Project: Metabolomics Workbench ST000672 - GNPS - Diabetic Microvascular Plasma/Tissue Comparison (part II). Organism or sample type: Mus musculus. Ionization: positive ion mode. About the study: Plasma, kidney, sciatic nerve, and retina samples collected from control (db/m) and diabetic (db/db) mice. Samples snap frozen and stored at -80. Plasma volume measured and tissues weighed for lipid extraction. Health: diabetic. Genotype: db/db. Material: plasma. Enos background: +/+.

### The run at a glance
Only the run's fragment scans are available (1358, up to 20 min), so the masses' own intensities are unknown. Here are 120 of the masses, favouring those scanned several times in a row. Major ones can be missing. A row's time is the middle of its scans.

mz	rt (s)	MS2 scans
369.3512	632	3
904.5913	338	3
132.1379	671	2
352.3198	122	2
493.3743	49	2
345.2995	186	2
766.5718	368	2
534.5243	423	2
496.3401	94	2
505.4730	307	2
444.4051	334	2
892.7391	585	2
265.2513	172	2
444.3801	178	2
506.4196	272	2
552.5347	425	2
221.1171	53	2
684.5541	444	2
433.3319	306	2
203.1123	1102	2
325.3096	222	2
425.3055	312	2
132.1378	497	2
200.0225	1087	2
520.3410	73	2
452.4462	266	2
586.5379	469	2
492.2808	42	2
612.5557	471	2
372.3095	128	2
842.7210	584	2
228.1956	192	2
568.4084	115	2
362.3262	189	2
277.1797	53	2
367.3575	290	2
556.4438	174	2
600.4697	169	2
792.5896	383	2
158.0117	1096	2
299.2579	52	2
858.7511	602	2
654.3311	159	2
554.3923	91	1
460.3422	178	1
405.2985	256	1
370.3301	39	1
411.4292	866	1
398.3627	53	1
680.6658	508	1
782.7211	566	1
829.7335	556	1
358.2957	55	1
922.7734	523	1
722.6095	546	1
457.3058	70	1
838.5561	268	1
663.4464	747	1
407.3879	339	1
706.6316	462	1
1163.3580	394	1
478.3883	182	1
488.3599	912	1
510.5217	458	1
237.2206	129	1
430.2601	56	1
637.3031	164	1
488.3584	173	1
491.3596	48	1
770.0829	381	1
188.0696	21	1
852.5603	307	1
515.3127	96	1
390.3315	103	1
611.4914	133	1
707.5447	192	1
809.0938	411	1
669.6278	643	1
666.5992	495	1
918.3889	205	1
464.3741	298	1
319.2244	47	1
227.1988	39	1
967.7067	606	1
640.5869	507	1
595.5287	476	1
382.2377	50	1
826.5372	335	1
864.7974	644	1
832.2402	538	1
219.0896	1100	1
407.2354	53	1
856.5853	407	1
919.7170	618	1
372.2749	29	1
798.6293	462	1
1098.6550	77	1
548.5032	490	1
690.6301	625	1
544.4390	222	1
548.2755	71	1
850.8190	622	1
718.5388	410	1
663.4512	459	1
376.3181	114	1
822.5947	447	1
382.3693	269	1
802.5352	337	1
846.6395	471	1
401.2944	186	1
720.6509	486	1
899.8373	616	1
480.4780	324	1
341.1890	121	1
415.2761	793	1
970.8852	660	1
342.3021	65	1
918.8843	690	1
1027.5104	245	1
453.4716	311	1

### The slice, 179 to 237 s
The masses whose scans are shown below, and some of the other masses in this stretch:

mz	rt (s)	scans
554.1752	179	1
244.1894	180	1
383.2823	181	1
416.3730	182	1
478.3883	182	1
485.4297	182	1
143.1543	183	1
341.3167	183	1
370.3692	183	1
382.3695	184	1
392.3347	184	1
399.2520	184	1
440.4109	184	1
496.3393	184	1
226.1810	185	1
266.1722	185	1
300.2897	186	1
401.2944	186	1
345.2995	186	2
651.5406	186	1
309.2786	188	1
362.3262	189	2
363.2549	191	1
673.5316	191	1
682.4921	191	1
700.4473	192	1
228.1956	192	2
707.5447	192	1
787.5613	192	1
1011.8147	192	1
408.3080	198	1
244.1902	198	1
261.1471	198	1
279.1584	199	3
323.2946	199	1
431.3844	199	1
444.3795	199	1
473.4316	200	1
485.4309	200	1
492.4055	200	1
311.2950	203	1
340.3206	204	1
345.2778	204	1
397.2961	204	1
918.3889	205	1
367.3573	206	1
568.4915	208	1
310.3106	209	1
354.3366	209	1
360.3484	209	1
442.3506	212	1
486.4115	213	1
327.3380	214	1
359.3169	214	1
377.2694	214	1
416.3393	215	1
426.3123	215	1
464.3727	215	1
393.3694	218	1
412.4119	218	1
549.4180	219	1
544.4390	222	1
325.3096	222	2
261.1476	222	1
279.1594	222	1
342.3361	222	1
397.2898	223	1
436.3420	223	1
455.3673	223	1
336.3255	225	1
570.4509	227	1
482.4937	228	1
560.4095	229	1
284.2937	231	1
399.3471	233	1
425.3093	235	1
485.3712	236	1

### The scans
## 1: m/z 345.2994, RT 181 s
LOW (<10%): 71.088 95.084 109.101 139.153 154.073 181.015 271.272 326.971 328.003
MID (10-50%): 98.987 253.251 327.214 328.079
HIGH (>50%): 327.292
Fragments with one fitting formula: 109.101 C8H13+.

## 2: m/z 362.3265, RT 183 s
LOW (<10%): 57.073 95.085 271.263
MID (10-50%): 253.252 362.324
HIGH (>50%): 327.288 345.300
Probably MG 17:0, C20H40O4, as [M+NH4]+. Confidence 0.83.
Fragment ions:
95.085 C7H11+
253.252 C17H33O+
271.263 C17H35O2+
327.288 C20H39O3+
345.300 C20H41O4+
362.324 C20H44NO4+ precursor

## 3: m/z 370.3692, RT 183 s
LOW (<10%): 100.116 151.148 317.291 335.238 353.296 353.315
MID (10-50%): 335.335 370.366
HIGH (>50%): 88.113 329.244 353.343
Composition C23H48NO2+; not identified further. Confidence 0.97.
Fragment ions:
88.113 C5H14N+
151.148 C11H19+
353.343 C23H45O2+
370.366 C23H48NO2+ precursor

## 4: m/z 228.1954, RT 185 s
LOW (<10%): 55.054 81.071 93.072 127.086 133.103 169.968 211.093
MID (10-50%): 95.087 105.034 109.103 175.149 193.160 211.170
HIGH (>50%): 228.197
Composition C13H26NO2+; not identified further.

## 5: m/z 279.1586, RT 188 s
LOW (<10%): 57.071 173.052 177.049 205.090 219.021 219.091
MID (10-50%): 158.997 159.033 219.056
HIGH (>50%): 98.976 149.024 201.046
Likely calcium adduct ion: CaC10H27N2O4+. Confidence 0.73.

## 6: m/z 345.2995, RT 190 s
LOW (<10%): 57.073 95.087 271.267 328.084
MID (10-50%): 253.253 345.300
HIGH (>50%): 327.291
Elutes with scan 2, and the two masses fit one molecule, C20H40O4, as [M+NH4]+ there and [M+H]+ here. Tentatively the lipid MG 17:0 (C20H40O4, [M+H]+). Confidence 0.62.
Fragment ions:
95.087 C7H11+
253.253 C17H33O+
327.291 C20H39O3+
345.300 C20H41O4+ precursor

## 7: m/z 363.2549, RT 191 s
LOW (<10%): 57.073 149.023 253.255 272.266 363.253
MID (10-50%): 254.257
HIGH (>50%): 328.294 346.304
Ion formula probably C22H35O4+. Much of the strong signal is not assigned to this ion.

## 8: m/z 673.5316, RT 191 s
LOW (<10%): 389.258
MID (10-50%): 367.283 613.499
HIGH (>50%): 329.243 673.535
Formula candidates: C37H74N2O6P+, score 0.10.

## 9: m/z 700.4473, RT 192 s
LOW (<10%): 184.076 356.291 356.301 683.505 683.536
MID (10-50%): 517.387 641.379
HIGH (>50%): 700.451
Probably PC 27:1;O, C35H68NO9P, as [M+Na]+. Confidence 0.85.
Fragment ions:
184.076 C12H10NO+
641.379 C32H59NaO9P+
700.451 C35H68NNaO9P+ precursor

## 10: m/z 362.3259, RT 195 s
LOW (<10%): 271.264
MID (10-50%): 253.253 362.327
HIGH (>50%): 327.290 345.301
Composition C20H44NO4+; not identified further. Confidence 1.00. Class: Glycerolipids.
Fragment ions:
253.253 C17H33O+
271.264 C17H35O2+
327.290 C20H39O3+
345.301 C20H41O4+
362.327 C20H44NO4+ precursor

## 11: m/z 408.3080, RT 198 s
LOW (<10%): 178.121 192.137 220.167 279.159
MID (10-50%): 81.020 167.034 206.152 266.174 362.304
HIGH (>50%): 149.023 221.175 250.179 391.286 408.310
Ion formula probably C24H42NO4+. A better scan would help confirm this. Confidence 0.83.
Fragment ions:
149.023 C8H5O3+
167.034 C8H7O4+
221.175 C11H25O4+
279.159 C16H23O4+
362.304 C23H40NO2+
391.286 C24H39O4+
408.310 C24H42NO4+ precursor

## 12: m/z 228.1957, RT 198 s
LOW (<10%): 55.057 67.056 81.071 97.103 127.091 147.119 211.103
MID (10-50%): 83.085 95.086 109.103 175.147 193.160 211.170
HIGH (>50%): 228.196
Composition C13H26NO2+; not identified further. A better scan would help confirm this.

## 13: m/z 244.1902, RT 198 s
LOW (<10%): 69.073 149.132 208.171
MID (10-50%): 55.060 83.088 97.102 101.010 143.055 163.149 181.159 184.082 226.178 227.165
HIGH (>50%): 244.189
Formula candidates: C13H26NO3+, score 0.92. If right, neutral C13H25NO3, [M+H]+. If C13H26NO3+: fragments: 227.165 C13H23O3+, 208.171 C13H22NO+, 181.159 C12H21O+, 163.149 C12H19+, 149.132 C11H17+, 97.102 C7H13+. Precursor loses NH3 to 227.165, 2 H2O to 208.171.

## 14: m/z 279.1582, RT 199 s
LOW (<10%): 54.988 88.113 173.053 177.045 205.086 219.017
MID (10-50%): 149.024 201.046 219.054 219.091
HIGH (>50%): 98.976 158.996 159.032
Likely calcium adduct ion: CaC10H27N2O4+. Confidence 0.73.

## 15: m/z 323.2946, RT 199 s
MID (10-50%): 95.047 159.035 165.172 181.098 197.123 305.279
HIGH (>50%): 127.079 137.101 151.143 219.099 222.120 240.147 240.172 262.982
Not annotated.

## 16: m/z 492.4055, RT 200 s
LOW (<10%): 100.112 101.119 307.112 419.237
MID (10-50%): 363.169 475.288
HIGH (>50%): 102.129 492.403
Formula candidates: C30H54NO4+, score 0.39. Fragments with one fitting formula: 102.129 C6H16N+, 100.112 C6H14N+.

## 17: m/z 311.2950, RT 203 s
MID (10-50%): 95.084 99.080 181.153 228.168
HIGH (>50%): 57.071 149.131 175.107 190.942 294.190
Ion formula probably C20H39O2+.

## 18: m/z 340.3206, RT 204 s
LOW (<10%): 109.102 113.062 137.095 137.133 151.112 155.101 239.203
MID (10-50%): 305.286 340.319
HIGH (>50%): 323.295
Composition C21H42NO2+; not identified further. Confidence 0.99.
Fragment ions:
109.102 C8H13+
137.133 C10H17+
151.112 C10H15O+
305.286 C21H37O+
323.295 C21H39O2+
340.319 C21H42NO2+ precursor

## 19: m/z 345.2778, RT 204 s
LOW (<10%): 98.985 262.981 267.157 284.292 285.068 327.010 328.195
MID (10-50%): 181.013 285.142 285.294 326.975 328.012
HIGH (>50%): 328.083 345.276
Composition C21H38NaO2+; not identified further. This ion alone may not settle the call. Much of the strong signal is not assigned to this ion.

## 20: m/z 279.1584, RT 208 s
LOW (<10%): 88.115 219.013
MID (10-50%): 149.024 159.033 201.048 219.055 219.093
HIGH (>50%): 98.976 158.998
Ion formula probably C16H23O4+. Possibly formed in the source. Much of the strong signal is not assigned to this ion.

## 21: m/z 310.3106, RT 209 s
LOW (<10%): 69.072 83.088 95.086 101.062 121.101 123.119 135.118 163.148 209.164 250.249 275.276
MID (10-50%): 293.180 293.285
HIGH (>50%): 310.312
Composition C20H40NO+; not identified further.

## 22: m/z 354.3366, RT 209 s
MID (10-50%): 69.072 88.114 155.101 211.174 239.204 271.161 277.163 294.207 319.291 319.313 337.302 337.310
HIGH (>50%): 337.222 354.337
Ion formula probably C22H44NO2+.

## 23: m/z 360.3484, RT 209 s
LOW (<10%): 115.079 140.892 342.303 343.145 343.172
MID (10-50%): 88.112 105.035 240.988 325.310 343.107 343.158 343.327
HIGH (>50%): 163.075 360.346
Composition C21H46NO3+; not identified further. A better scan would help confirm this.

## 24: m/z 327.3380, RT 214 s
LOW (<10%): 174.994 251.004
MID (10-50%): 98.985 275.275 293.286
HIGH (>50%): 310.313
Ion formula probably C20H43N2O+. This ion alone may not settle the call. Confidence 0.58.
Fragment ions:
310.313 C20H40NO+

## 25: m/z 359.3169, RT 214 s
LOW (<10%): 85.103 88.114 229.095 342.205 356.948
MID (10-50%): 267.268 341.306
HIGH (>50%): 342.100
Composition C21H43O4+; not identified further. Much of the strong signal is not assigned to this ion.

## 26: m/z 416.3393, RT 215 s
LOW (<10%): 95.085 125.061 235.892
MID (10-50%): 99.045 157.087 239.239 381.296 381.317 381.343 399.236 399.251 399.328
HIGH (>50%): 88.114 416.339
Fragments with one fitting formula: 157.087 C8H13O3+, 125.061 C7H9O2+, 99.045 C5H7O2+, 95.085 C7H11+.

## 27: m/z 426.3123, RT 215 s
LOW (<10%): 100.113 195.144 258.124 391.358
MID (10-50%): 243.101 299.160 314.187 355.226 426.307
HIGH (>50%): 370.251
Formula candidates: C26H40N3O2+, score 0.24. Precursor loses C4H8 to 370.251. Fragments with one fitting formula: 100.113 C6H14N+.

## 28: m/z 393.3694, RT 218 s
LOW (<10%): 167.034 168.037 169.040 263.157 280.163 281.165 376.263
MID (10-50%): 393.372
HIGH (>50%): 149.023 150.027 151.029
Ion formula probably C21H49N2O4+. This ion alone may not settle the call.

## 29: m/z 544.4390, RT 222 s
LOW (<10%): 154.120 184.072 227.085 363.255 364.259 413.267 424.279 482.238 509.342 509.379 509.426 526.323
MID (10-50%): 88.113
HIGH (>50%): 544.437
No annotation.

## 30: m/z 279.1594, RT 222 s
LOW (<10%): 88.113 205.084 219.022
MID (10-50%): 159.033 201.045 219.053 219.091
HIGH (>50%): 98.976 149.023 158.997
Ion formula probably C16H23O4+. Possibly formed in the source. Much of the strong signal is not assigned to this ion.

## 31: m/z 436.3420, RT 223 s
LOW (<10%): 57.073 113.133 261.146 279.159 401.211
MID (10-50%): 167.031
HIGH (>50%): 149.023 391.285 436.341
Likely formula C26H42O4 ([M+NH4]+, ion C26H46NO4+). Confidence 0.94. Class: Benzene and substituted derivatives.
Fragment ions:
113.133 C8H17+
149.023 C8H5O3+
279.159 C16H23O4+
391.285 C24H39O4+
436.341 C26H46NO4+ precursor

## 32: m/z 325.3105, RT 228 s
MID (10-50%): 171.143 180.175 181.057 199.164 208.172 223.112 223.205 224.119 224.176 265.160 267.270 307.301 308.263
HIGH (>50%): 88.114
Precursor loses H2O to 307.301.

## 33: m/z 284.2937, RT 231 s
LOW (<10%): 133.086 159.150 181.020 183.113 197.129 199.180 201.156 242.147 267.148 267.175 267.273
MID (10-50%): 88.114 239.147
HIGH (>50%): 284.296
Ion formula probably C18H38NO+. A better scan would help confirm this.

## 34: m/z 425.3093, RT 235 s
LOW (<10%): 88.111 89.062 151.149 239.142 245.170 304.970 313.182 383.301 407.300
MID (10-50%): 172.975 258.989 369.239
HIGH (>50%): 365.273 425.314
Fragments with one fitting formula: 151.149 C11H19+, 88.111 C5H14N+.

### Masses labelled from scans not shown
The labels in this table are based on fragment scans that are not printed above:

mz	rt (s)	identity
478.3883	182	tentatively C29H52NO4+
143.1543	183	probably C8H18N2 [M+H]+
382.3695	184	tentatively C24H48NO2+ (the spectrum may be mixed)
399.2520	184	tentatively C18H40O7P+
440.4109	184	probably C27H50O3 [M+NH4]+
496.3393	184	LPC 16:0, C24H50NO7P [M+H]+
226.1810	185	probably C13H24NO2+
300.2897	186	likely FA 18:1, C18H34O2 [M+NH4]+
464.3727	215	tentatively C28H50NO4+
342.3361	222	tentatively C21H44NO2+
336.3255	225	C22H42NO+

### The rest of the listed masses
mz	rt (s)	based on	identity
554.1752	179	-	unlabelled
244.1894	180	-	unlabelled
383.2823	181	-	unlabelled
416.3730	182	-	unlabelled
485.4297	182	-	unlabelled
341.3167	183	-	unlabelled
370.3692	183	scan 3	C23H48NO2+
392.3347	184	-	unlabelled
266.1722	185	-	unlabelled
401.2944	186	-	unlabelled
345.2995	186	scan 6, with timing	probably [M+H]+ of the molecule that gives 362.3262 (likely MG 17:0)
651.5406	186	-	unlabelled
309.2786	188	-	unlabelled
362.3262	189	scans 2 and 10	likely MG 17:0, C20H40O4 [M+NH4]+
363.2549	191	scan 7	tentatively C22H35O4+ (the spectrum may be mixed)
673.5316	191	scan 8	unlabelled
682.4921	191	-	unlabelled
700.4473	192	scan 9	likely PC 27:1;O, C35H68NO9P [M+Na]+
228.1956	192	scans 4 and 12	probably C13H26NO2+
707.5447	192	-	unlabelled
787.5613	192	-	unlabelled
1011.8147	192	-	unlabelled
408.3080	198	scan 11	tentatively C24H42NO4+
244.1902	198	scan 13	unlabelled
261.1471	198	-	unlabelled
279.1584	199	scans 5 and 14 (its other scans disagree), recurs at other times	probably a calcium adduct ion (perhaps background, or a peak's tail)
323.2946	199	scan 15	unlabelled
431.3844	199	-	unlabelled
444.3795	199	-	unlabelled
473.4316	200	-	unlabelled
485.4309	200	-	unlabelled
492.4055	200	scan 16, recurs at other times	unlabelled (perhaps background, or a peak's tail)
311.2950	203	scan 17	tentatively C20H39O2+
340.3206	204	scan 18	C21H42NO2+
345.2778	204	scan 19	probably C21H38NaO2+ (the spectrum may be mixed)
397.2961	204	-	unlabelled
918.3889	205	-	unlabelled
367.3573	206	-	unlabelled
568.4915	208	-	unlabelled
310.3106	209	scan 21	probably C20H40NO+
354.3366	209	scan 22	tentatively C22H44NO2+
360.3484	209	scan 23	probably C21H46NO3+
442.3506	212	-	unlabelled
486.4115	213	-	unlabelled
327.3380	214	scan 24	tentatively C20H43N2O+
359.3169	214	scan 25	probably C21H43O4+ (the spectrum may be mixed)
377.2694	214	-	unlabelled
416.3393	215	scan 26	unlabelled
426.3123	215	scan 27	unlabelled
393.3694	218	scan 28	tentatively C21H49N2O4+
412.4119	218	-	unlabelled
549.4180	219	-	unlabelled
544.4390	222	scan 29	unlabelled
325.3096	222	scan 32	unlabelled
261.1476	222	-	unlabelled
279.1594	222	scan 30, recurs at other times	tentatively C16H23O4+ (the spectrum may be mixed) (perhaps background, or a peak's tail)
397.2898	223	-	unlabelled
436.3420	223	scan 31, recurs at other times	probably C26H42O4 [M+NH4]+ (perhaps background, or a peak's tail)
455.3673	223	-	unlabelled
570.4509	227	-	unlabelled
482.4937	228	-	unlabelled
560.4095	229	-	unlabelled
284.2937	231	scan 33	tentatively C18H38NO+
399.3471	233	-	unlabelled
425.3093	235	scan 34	unlabelled
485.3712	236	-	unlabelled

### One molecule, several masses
- At 189 s, 2 masses probably come from one molecule, likely MG 17:0 (C20H40O4): 362.3262 [M+NH4]+ and 345.2995 [M+H]+.